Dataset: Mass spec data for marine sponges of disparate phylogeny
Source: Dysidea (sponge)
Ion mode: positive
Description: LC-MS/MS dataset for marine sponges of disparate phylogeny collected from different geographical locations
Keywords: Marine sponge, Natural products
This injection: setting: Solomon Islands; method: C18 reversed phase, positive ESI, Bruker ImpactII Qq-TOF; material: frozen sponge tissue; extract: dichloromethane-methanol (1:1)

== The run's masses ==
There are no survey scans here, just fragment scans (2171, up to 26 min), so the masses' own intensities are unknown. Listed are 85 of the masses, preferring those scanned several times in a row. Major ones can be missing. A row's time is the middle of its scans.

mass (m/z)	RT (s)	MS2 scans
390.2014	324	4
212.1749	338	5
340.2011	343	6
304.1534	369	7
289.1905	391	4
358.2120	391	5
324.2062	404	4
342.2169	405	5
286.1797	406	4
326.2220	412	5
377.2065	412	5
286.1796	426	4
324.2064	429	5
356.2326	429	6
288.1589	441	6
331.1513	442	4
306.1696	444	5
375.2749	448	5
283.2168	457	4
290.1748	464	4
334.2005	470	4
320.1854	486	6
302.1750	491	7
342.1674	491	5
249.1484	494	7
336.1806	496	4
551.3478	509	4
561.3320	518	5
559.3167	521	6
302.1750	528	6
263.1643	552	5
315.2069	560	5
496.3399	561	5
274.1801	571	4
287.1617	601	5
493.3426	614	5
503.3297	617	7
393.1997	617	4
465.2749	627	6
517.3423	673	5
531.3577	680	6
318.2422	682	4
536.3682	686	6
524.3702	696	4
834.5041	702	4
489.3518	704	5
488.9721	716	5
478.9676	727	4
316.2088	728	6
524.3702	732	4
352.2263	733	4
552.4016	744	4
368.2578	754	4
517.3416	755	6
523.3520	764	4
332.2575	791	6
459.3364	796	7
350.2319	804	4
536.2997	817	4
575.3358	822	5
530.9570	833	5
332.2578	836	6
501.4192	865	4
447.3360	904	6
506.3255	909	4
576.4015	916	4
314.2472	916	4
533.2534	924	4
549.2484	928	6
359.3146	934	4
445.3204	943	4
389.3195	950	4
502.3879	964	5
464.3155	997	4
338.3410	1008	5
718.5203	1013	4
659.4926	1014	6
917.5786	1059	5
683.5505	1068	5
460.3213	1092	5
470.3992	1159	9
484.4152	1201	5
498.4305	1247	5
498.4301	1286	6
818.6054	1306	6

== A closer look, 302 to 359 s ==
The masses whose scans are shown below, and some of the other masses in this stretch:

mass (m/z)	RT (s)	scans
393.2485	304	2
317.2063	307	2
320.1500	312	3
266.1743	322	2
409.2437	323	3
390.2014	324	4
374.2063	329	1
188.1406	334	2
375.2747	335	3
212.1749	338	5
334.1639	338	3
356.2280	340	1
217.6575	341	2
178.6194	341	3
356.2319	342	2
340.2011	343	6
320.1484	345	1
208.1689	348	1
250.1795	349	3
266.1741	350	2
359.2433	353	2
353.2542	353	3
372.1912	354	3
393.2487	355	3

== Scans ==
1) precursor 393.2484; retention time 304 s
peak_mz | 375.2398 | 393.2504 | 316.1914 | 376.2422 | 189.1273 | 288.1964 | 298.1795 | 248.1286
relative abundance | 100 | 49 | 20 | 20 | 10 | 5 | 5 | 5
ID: Ion C20H33N4O4+, likely [M+H]+ of C20H32N4O4; structure open. (p = 0.73).
Peak formulas, by exact mass: 393.2504 = C20H33N4O4+ precursor | 375.2398 = C20H31N4O3+ loss of H2O | 316.1914 = C19H26NO3+ loss of CH7N3O | 298.1795 = C19H24NO2+ | 288.1964 = C18H26NO2+ | 248.1286 = C14H18NO3+ | 189.1273 = C13H17O+

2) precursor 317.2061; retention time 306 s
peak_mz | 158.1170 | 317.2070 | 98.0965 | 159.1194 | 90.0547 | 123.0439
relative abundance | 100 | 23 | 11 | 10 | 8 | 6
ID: Ion C15H29N2O5+, likely [M+H]+ of C15H28N2O5; structure open. (p = 0.98).
Peak formulas, by exact mass: 317.2070 = C15H29N2O5+ precursor | 158.1170 = C8H16NO2+ | 123.0439 = C7H7O2+ | 98.0965 = C6H12N+ | 90.0547 = C3H8NO2+

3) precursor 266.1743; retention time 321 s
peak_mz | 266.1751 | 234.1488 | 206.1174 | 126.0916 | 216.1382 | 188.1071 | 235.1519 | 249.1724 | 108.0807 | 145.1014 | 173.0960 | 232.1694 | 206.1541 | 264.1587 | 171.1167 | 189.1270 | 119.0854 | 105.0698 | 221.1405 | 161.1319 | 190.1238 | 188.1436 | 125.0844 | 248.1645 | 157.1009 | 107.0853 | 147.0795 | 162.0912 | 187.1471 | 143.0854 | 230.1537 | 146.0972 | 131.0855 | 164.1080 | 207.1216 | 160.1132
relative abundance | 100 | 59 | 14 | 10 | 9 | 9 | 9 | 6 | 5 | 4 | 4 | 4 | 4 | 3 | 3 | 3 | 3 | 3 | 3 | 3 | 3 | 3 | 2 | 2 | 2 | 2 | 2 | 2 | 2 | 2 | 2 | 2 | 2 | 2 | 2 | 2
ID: Composition C15H24NO3+; not identified further. (p = 1.00).
Peak formulas, by exact mass: 266.1751 = C15H24NO3+ precursor | 249.1724 = C15H23NO2+• | 248.1645 = C15H22NO2+ loss of H2O | 234.1488 = C14H20NO2+ loss of CH4O | 216.1382 = C14H18NO+ | 206.1541 = C13H20NO+ loss of C2H4O2 | 206.1174 = C12H16NO2+ loss of C3H8O | 189.1270 = C13H17O+ loss of C2H7NO2 | 188.1436 = C13H18N+ loss of C2H6O3 | 188.1071 = C12H14NO+ | 173.0960 = C12H13O+ | 171.1167 = C13H15+ | 161.1319 = C12H17+ | 157.1009 = C12H13+ | 145.1014 = C11H13+ | 126.0916 = C7H12NO+ | 119.0854 = C9H11+ | 108.0807 = C7H10N+ | 105.0698 = C8H9+

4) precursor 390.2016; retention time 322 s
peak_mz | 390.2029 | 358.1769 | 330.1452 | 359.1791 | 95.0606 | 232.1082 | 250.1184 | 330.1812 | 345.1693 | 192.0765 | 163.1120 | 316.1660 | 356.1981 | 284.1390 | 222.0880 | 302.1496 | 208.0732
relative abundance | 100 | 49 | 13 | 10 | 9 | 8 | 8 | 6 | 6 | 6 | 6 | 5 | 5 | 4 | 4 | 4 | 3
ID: Ion C20H28N3O5+, likely [M+H]+ of C20H27N3O5; structure open. (p = 0.75).
Peak formulas, by exact mass: 390.2029 = C20H28N3O5+ precursor | 358.1769 = C19H24N3O4+ loss of CH4O | 330.1812 = C18H24N3O3+ loss of C2H4O2 | 330.1452 = C17H20N3O4+ loss of C3H8O | 316.1660 = C17H22N3O3+ loss of C3H6O2 | 302.1496 = C16H20N3O3+ loss of C4H8O2 | 284.1390 = C16H18N3O2+ | 250.1184 = C12H16N3O3+ | 232.1082 = C12H14N3O2+ | 222.0880 = C10H12N3O3+ | 192.0765 = C9H10N3O2+ | 163.1120 = C11H15O+ | 95.0606 = C5H7N2+

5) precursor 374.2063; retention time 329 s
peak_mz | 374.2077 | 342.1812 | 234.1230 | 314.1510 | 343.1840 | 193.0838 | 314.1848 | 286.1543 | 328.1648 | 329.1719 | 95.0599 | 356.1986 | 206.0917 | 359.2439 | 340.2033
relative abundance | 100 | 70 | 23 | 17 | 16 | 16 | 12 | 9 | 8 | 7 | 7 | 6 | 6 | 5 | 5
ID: Ion formula probably C20H28N3O4+. (p = 0.64).
Peak formulas, by exact mass: 374.2077 = C20H28N3O4+ precursor | 342.1812 = C19H24N3O3+ loss of CH4O | 328.1648 = C18H22N3O3+ loss of C2H6O | 286.1543 = C16H20N3O2+ loss of C4H8O2 | 234.1230 = C12H16N3O2+ | 206.0917 = C10H12N3O2+ | 193.0838 = C9H11N3O2+• | 95.0599 = C5H7N2+

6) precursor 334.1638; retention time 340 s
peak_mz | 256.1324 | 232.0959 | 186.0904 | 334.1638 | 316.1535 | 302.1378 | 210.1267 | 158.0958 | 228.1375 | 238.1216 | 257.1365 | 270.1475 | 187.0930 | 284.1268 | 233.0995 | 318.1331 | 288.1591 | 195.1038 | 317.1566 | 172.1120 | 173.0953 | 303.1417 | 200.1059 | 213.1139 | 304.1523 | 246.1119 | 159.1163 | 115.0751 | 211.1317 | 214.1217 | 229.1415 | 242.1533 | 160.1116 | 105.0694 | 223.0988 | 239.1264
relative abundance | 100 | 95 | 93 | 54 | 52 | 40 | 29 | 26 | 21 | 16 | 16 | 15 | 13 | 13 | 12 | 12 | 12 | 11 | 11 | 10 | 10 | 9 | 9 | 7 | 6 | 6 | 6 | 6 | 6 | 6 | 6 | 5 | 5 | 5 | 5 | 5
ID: Ion C18H24NO5+, likely [M+H]+ of C18H23NO5; structure open. (p = 0.98).
Peak formulas, by exact mass: 334.1638 = C18H24NO5+ precursor | 318.1331 = C17H20NO5+ loss of CH4 | 316.1535 = C18H22NO4+ loss of H2O | 302.1378 = C17H20NO4+ loss of CH4O | 288.1591 = C17H22NO3+ loss of CH2O2 | 256.1324 = C16H18NO2+ loss of C2H6O3 | 246.1119 = C14H16NO3+ loss of C4H8O2 | 242.1533 = C16H20NO+ loss of C2H4O4 | 238.1216 = C16H16NO+ | 232.0959 = C13H14NO3+ | 228.1375 = C15H18NO+ | 214.1217 = C14H16NO+ | 210.1267 = C15H16N+ | 200.1059 = C13H14NO+ | 195.1038 = C14H13N+• | 186.0904 = C12H12NO+ | 173.0953 = C12H13O+ | 172.1120 = C12H14N+ | 160.1116 = C11H14N+ | 159.1163 = C12H15+ | 158.0958 = C11H12N+ | 115.0751 = C6H11O2+ | 105.0694 = C8H9+

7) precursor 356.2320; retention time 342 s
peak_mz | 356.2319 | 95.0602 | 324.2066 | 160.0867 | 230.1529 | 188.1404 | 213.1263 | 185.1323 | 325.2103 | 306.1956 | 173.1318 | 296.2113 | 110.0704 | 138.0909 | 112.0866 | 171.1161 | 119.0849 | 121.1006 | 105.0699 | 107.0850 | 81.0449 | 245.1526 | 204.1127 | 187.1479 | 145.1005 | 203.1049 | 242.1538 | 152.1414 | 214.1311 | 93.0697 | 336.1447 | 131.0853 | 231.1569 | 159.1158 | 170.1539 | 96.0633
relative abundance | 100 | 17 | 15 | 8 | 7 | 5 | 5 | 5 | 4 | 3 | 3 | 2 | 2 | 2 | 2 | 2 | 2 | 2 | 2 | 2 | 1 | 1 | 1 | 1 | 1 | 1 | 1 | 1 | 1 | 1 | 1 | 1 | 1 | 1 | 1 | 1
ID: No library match. Candidate ion formulas, none certain: C21H30N3O2+ 0.10. Losses from the precursor: CH4O to 324.2066, C2H4O2 to 296.2113. Small ions: 173.1318 C13H17+, 171.1161 C13H15+, 170.1539 C10H20NO+, 160.0867 C9H10N3+, 145.1005 C11H13+, 131.0853 C10H11+, 119.0849 C9H11+, 112.0866 C5H10N3+, 107.0850 C8H11+, 105.0699 C8H9+, 95.0602 C5H7N2+, 93.0697 C7H9+, 81.0449 C4H5N2+.

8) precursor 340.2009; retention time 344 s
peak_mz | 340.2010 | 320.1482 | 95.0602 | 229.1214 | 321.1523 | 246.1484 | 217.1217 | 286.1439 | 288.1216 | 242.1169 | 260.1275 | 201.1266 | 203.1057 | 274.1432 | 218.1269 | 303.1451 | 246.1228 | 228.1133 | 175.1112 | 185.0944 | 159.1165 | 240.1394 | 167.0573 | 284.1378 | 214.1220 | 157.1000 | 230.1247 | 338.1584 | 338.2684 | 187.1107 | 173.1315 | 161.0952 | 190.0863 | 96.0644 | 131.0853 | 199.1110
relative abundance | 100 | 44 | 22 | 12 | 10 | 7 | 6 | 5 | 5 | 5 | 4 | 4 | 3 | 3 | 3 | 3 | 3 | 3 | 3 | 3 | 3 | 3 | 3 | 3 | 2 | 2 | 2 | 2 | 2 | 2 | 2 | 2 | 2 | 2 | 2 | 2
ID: Ion formula probably C20H26N3O2+.

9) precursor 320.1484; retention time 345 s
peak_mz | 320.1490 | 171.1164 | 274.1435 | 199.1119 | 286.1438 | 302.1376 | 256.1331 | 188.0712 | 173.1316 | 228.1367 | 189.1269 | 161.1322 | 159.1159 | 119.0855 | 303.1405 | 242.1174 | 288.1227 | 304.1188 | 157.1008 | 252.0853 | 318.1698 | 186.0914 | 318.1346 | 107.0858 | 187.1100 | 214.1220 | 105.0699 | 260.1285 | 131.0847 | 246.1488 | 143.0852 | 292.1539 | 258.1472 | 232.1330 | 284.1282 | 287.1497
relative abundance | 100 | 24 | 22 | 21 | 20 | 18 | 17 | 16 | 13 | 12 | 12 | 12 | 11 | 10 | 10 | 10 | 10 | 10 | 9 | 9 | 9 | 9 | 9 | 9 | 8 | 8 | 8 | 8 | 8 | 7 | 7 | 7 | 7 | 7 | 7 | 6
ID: Composition C17H22NO5+; not identified further. (p = 1.00).
Peak formulas, by exact mass: 320.1490 = C17H22NO5+ precursor | 304.1188 = C16H18NO5+ loss of CH4 | 302.1376 = C17H20NO4+ loss of H2O | 292.1539 = C16H22NO4+ loss of CO | 288.1227 = C16H18NO4+ loss of CH4O | 284.1282 = C17H18NO3+ loss of 2 H2O | 274.1435 = C16H20NO3+ loss of CH2O2 | 260.1285 = C15H18NO3+ loss of C2H4O2 | 256.1331 = C16H18NO2+ loss of CH2O2 + H2O | 246.1488 = C15H20NO2+ loss of C2H2O3 | 242.1174 = C15H16NO2+ loss of C2H6O3 | 232.1330 = C14H18NO2+ loss of C3H4O3 | 214.1220 = C14H16NO+ | 199.1119 = C14H15O+ | 189.1269 = C13H17O+ | 188.0712 = C11H10NO2+ | 186.0914 = C12H12NO+ | 173.1316 = C13H17+ | 171.1164 = C13H15+ | 161.1322 = C12H17+ | 159.1159 = C12H15+ | 157.1008 = C12H13+ | 143.0852 = C11H11+ | 131.0847 = C10H11+ | 119.0855 = C9H11+ | 107.0858 = C8H11+ | 105.0699 = C8H9+

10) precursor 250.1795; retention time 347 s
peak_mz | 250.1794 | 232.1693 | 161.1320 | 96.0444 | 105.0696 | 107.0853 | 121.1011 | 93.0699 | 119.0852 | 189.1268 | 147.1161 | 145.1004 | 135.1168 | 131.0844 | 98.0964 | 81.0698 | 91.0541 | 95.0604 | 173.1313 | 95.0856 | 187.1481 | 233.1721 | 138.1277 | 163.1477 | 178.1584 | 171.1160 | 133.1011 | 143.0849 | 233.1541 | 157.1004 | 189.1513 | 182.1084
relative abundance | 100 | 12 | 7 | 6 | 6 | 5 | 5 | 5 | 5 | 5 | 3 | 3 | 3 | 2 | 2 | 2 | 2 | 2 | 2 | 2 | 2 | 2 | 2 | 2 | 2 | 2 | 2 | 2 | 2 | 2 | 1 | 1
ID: Ion C15H24NO2+, likely [M+H]+ of C15H23NO2; structure open. (p = 0.94).
Peak formulas, by exact mass: 250.1794 = C15H24NO2+ precursor | 233.1541 = C15H21O2+ loss of NH3 | 232.1693 = C15H22NO+ loss of H2O | 189.1513 = C13H19N+• | 189.1268 = C13H17O+ loss of C2H7NO | 187.1481 = C14H19+ loss of CH5NO2 | 182.1084 = C14H14+• | 178.1584 = C12H20N+ loss of C3H4O2 | 171.1160 = C13H15+ | 163.1477 = C12H19+ loss of C3H5NO2 | 161.1320 = C12H17+ loss of C3H7NO2 | 157.1004 = C12H13+ | 147.1161 = C11H15+ | 145.1004 = C11H13+ | 138.1277 = C9H16N+ | 133.1011 = C10H13+ | 119.0852 = C9H11+ | 107.0853 = C8H11+ | 105.0696 = C8H9+ | 98.0964 = C6H12N+ | 96.0444 = C5H6NO+ | 95.0856 = C7H11+ | 93.0699 = C7H9+ | 91.0541 = C7H7+ | 81.0698 = C6H9+

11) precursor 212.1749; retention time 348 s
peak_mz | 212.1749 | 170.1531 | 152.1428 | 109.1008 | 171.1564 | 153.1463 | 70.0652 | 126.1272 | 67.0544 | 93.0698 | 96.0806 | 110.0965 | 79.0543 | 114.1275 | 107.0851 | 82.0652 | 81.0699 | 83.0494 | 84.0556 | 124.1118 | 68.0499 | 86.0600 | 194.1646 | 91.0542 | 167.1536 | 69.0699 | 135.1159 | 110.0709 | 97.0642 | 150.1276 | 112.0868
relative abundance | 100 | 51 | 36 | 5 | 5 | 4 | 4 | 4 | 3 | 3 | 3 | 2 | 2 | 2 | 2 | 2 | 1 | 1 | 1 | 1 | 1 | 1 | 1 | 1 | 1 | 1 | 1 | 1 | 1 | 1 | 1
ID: Ion C11H22N3O+, likely [M+H]+ of C11H21N3O; structure open. (p = 0.76).
Peak formulas, by exact mass: 212.1749 = C11H22N3O+ precursor | 170.1531 = C10H20NO+ loss of CH2N2 | 152.1428 = C10H18N+ loss of CH4N2O | 126.1272 = C8H16N+ loss of C3H6N2O | 110.0965 = C7H12N+ | 109.1008 = C8H13+ | 96.0806 = C6H10N+ | 93.0698 = C7H9+ | 70.0652 = C4H8N+ | 67.0544 = C5H7+
Chance of each structure for C11H21N3O [M+H]+: 0.41 6-epi-monanchorin, CCCCCC1OC2CCC1NC(=N)N2 | 0.13 5-pentyl-9-oxa-2,4-diazabicyclo[4.2.1]non-2-en-3-amine, CCCCCC1N=C(N)NC2CCC1O2 | 0.46 not listed

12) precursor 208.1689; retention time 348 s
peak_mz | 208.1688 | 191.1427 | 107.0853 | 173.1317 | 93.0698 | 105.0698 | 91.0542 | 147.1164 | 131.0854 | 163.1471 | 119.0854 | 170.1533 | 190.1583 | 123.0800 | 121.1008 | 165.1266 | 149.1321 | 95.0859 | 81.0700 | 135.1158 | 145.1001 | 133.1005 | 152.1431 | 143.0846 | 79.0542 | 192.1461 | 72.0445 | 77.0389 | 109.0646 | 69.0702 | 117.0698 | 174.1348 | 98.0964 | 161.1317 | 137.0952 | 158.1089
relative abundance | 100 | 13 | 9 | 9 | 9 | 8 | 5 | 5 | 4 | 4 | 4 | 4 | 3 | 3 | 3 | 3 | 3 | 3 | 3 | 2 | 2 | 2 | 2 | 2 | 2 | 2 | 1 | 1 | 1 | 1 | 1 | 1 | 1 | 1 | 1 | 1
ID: Composition C13H22NO+; not identified further. (p = 0.99).
Peak formulas, by exact mass: 208.1688 = C13H22NO+ precursor | 191.1427 = C13H19O+ loss of NH3 | 190.1583 = C13H20N+ loss of H2O | 173.1317 = C13H17+ loss of H2O + NH3 | 170.1533 = C10H20NO+ loss of C3H2 | 165.1266 = C11H17O+ loss of C2H5N | 161.1317 = C12H17+ loss of CH5NO | 152.1431 = C10H18N+ loss of C3H4O | 149.1321 = C11H17+ loss of C2H5NO | 147.1164 = C11H15+ loss of C2H7NO | 145.1001 = C11H13+ | 137.0952 = C9H13O+ loss of C4H9N | 133.1005 = C10H13+ loss of C3H9NO | 131.0854 = C10H11+ | 123.0800 = C8H11O+ loss of C5H11N | 119.0854 = C9H11+ loss of C4H11NO | 109.0646 = C7H9O+ loss of C6H13N | 107.0853 = C8H11+ | 105.0698 = C8H9+ | 98.0964 = C6H12N+ | 95.0859 = C7H11+ | 93.0698 = C7H9+ | 91.0542 = C7H7+ | 81.0700 = C6H9+ | 79.0542 = C6H7+ | 77.0389 = C6H5+ | 72.0445 = C3H6NO+ | 69.0702 = C5H9+

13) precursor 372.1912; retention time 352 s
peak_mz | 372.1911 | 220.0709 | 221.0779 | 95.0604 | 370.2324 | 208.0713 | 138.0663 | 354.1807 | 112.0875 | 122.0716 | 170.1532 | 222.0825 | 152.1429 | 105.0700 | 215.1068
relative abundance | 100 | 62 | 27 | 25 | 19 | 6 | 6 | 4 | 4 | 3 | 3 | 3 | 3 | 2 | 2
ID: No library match. No confident formula. Small ions: 138.0663 C6H8N3O+, 122.0716 C6H8N3+, 95.0604 C5H7N2+.

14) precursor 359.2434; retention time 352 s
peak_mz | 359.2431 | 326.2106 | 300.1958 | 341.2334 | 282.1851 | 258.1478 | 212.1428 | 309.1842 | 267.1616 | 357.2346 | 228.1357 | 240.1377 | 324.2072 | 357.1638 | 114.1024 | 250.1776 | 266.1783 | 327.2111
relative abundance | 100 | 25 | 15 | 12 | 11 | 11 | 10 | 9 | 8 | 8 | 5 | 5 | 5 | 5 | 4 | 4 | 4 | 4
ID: Ion formula probably C20H31N4O2+. (p = 0.51).
Peak formulas, by exact mass: 359.2431 = C20H31N4O2+ precursor | 341.2334 = C20H29N4O+ loss of H2O | 326.2106 = C19H26N4O+• | 324.2072 = C20H26N3O+ loss of H2O + NH3 | 309.1842 = C19H23N3O+• | 300.1958 = C19H26NO2+ loss of CH5N3 | 282.1851 = C19H24NO+ loss of CH7N3O | 267.1616 = C18H21NO+• | 266.1783 = C18H22N2+• | 240.1377 = C16H18NO+ | 212.1428 = C15H18N+ | 114.1024 = C5H12N3+

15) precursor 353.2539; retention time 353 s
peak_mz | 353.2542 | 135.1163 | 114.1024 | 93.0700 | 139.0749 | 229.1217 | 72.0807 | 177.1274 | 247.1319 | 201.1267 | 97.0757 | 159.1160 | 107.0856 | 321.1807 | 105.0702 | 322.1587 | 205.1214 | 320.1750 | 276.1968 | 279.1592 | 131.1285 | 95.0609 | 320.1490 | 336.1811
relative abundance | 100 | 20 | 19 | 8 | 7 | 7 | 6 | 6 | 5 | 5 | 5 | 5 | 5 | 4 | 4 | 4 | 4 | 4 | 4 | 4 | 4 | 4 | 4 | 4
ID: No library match. Candidate ion formulas, none certain: C18H33N4O3+ 0.30. Small ions: 131.1285 C5H15N4+, 114.1024 C5H12N3+, 107.0856 C8H11+, 105.0702 C8H9+, 97.0757 C5H9N2+, 95.0609 C5H7N2+, 93.0700 C7H9+, 72.0807 C4H10N+.

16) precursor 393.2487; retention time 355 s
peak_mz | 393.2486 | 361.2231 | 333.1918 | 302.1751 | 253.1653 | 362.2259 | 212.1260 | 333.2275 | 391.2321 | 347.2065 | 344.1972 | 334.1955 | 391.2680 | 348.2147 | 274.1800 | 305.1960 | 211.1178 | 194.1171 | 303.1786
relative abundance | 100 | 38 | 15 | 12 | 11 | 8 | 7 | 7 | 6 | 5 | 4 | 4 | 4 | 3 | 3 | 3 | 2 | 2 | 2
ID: Ion C20H33N4O4+, likely [M+H]+ of C20H32N4O4; structure open. (p = 0.85).
Peak formulas, by exact mass: 393.2486 = C20H33N4O4+ precursor | 361.2231 = C19H29N4O3+ loss of CH4O | 347.2065 = C18H27N4O3+ loss of C2H6O | 344.1972 = C19H26N3O3+ | 333.2275 = C18H29N4O2+ loss of C2H4O2 | 333.1918 = C17H25N4O3+ loss of C3H8O | 305.1960 = C16H25N4O2+ loss of C4H8O2 | 302.1751 = C18H24NO3+ loss of C2H9N3O | 274.1800 = C17H24NO2+ | 253.1653 = C12H21N4O2+ | 212.1260 = C9H16N4O2+• | 194.1171 = C11H16NO2+

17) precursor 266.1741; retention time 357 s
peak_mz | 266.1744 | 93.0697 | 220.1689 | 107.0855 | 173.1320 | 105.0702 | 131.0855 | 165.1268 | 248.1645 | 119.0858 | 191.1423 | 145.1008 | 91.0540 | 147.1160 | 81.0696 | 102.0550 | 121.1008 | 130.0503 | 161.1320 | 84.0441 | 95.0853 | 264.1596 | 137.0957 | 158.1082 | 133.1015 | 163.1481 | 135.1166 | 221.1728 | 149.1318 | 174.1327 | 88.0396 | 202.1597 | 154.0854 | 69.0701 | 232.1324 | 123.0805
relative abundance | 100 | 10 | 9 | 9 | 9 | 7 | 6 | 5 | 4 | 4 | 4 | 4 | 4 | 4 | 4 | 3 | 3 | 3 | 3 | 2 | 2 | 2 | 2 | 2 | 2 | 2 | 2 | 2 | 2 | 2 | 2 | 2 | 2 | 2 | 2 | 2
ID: Composition C15H24NO3+; not identified further. (p = 0.99).
Peak formulas, by exact mass: 266.1744 = C15H24NO3+ precursor | 248.1645 = C15H22NO2+ loss of H2O | 232.1324 = C14H18NO2+ | 220.1689 = C14H22NO+ loss of CH2O2 | 202.1597 = C14H20N+ loss of CH2O2 + H2O | 191.1423 = C13H19O+ loss of C2H5NO2 | 173.1320 = C13H17+ loss of C2H7NO3 | 165.1268 = C11H17O+ | 163.1481 = C12H19+ | 161.1320 = C12H17+ | 158.1082 = C12H14+• | 154.0854 = C8H12NO2+ | 149.1318 = C11H17+ | 147.1160 = C11H15+ | 145.1008 = C11H13+ | 137.0957 = C9H13O+ | 133.1015 = C10H13+ | 131.0855 = C10H11+ | 130.0503 = C5H8NO3+ | 123.0805 = C8H11O+ | 119.0858 = C9H11+ | 107.0855 = C8H11+ | 105.0702 = C8H9+ | 102.0550 = C4H8NO2+ | 95.0853 = C7H11+ | 93.0697 = C7H9+ | 91.0540 = C7H7+ | 88.0396 = C3H6NO2+ | 84.0441 = C4H6NO+ | 81.0696 = C6H9+ | 69.0701 = C5H9+

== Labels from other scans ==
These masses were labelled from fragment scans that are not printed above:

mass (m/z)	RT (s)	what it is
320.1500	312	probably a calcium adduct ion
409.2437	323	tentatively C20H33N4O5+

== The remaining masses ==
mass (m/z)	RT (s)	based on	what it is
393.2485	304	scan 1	probably C20H32N4O4 [M+H]+
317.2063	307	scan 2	probably C15H28N2O5 [M+H]+
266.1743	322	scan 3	C15H24NO3+
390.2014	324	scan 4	probably C20H27N3O5 [M+H]+
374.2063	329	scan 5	tentatively C20H28N3O4+
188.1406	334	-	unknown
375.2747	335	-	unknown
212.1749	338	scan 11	probably C11H21N3O [M+H]+
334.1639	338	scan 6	probably C18H23NO5 [M+H]+
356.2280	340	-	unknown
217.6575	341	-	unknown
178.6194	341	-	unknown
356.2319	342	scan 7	unknown
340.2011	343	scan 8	tentatively C20H26N3O2+
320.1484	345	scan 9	C17H22NO5+
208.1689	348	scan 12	C13H22NO+
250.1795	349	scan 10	probably C15H23NO2 [M+H]+
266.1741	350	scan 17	C15H24NO3+
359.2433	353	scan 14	tentatively C20H31N4O2+
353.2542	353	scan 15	unknown
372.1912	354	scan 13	unknown
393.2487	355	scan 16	probably C20H32N4O4 [M+H]+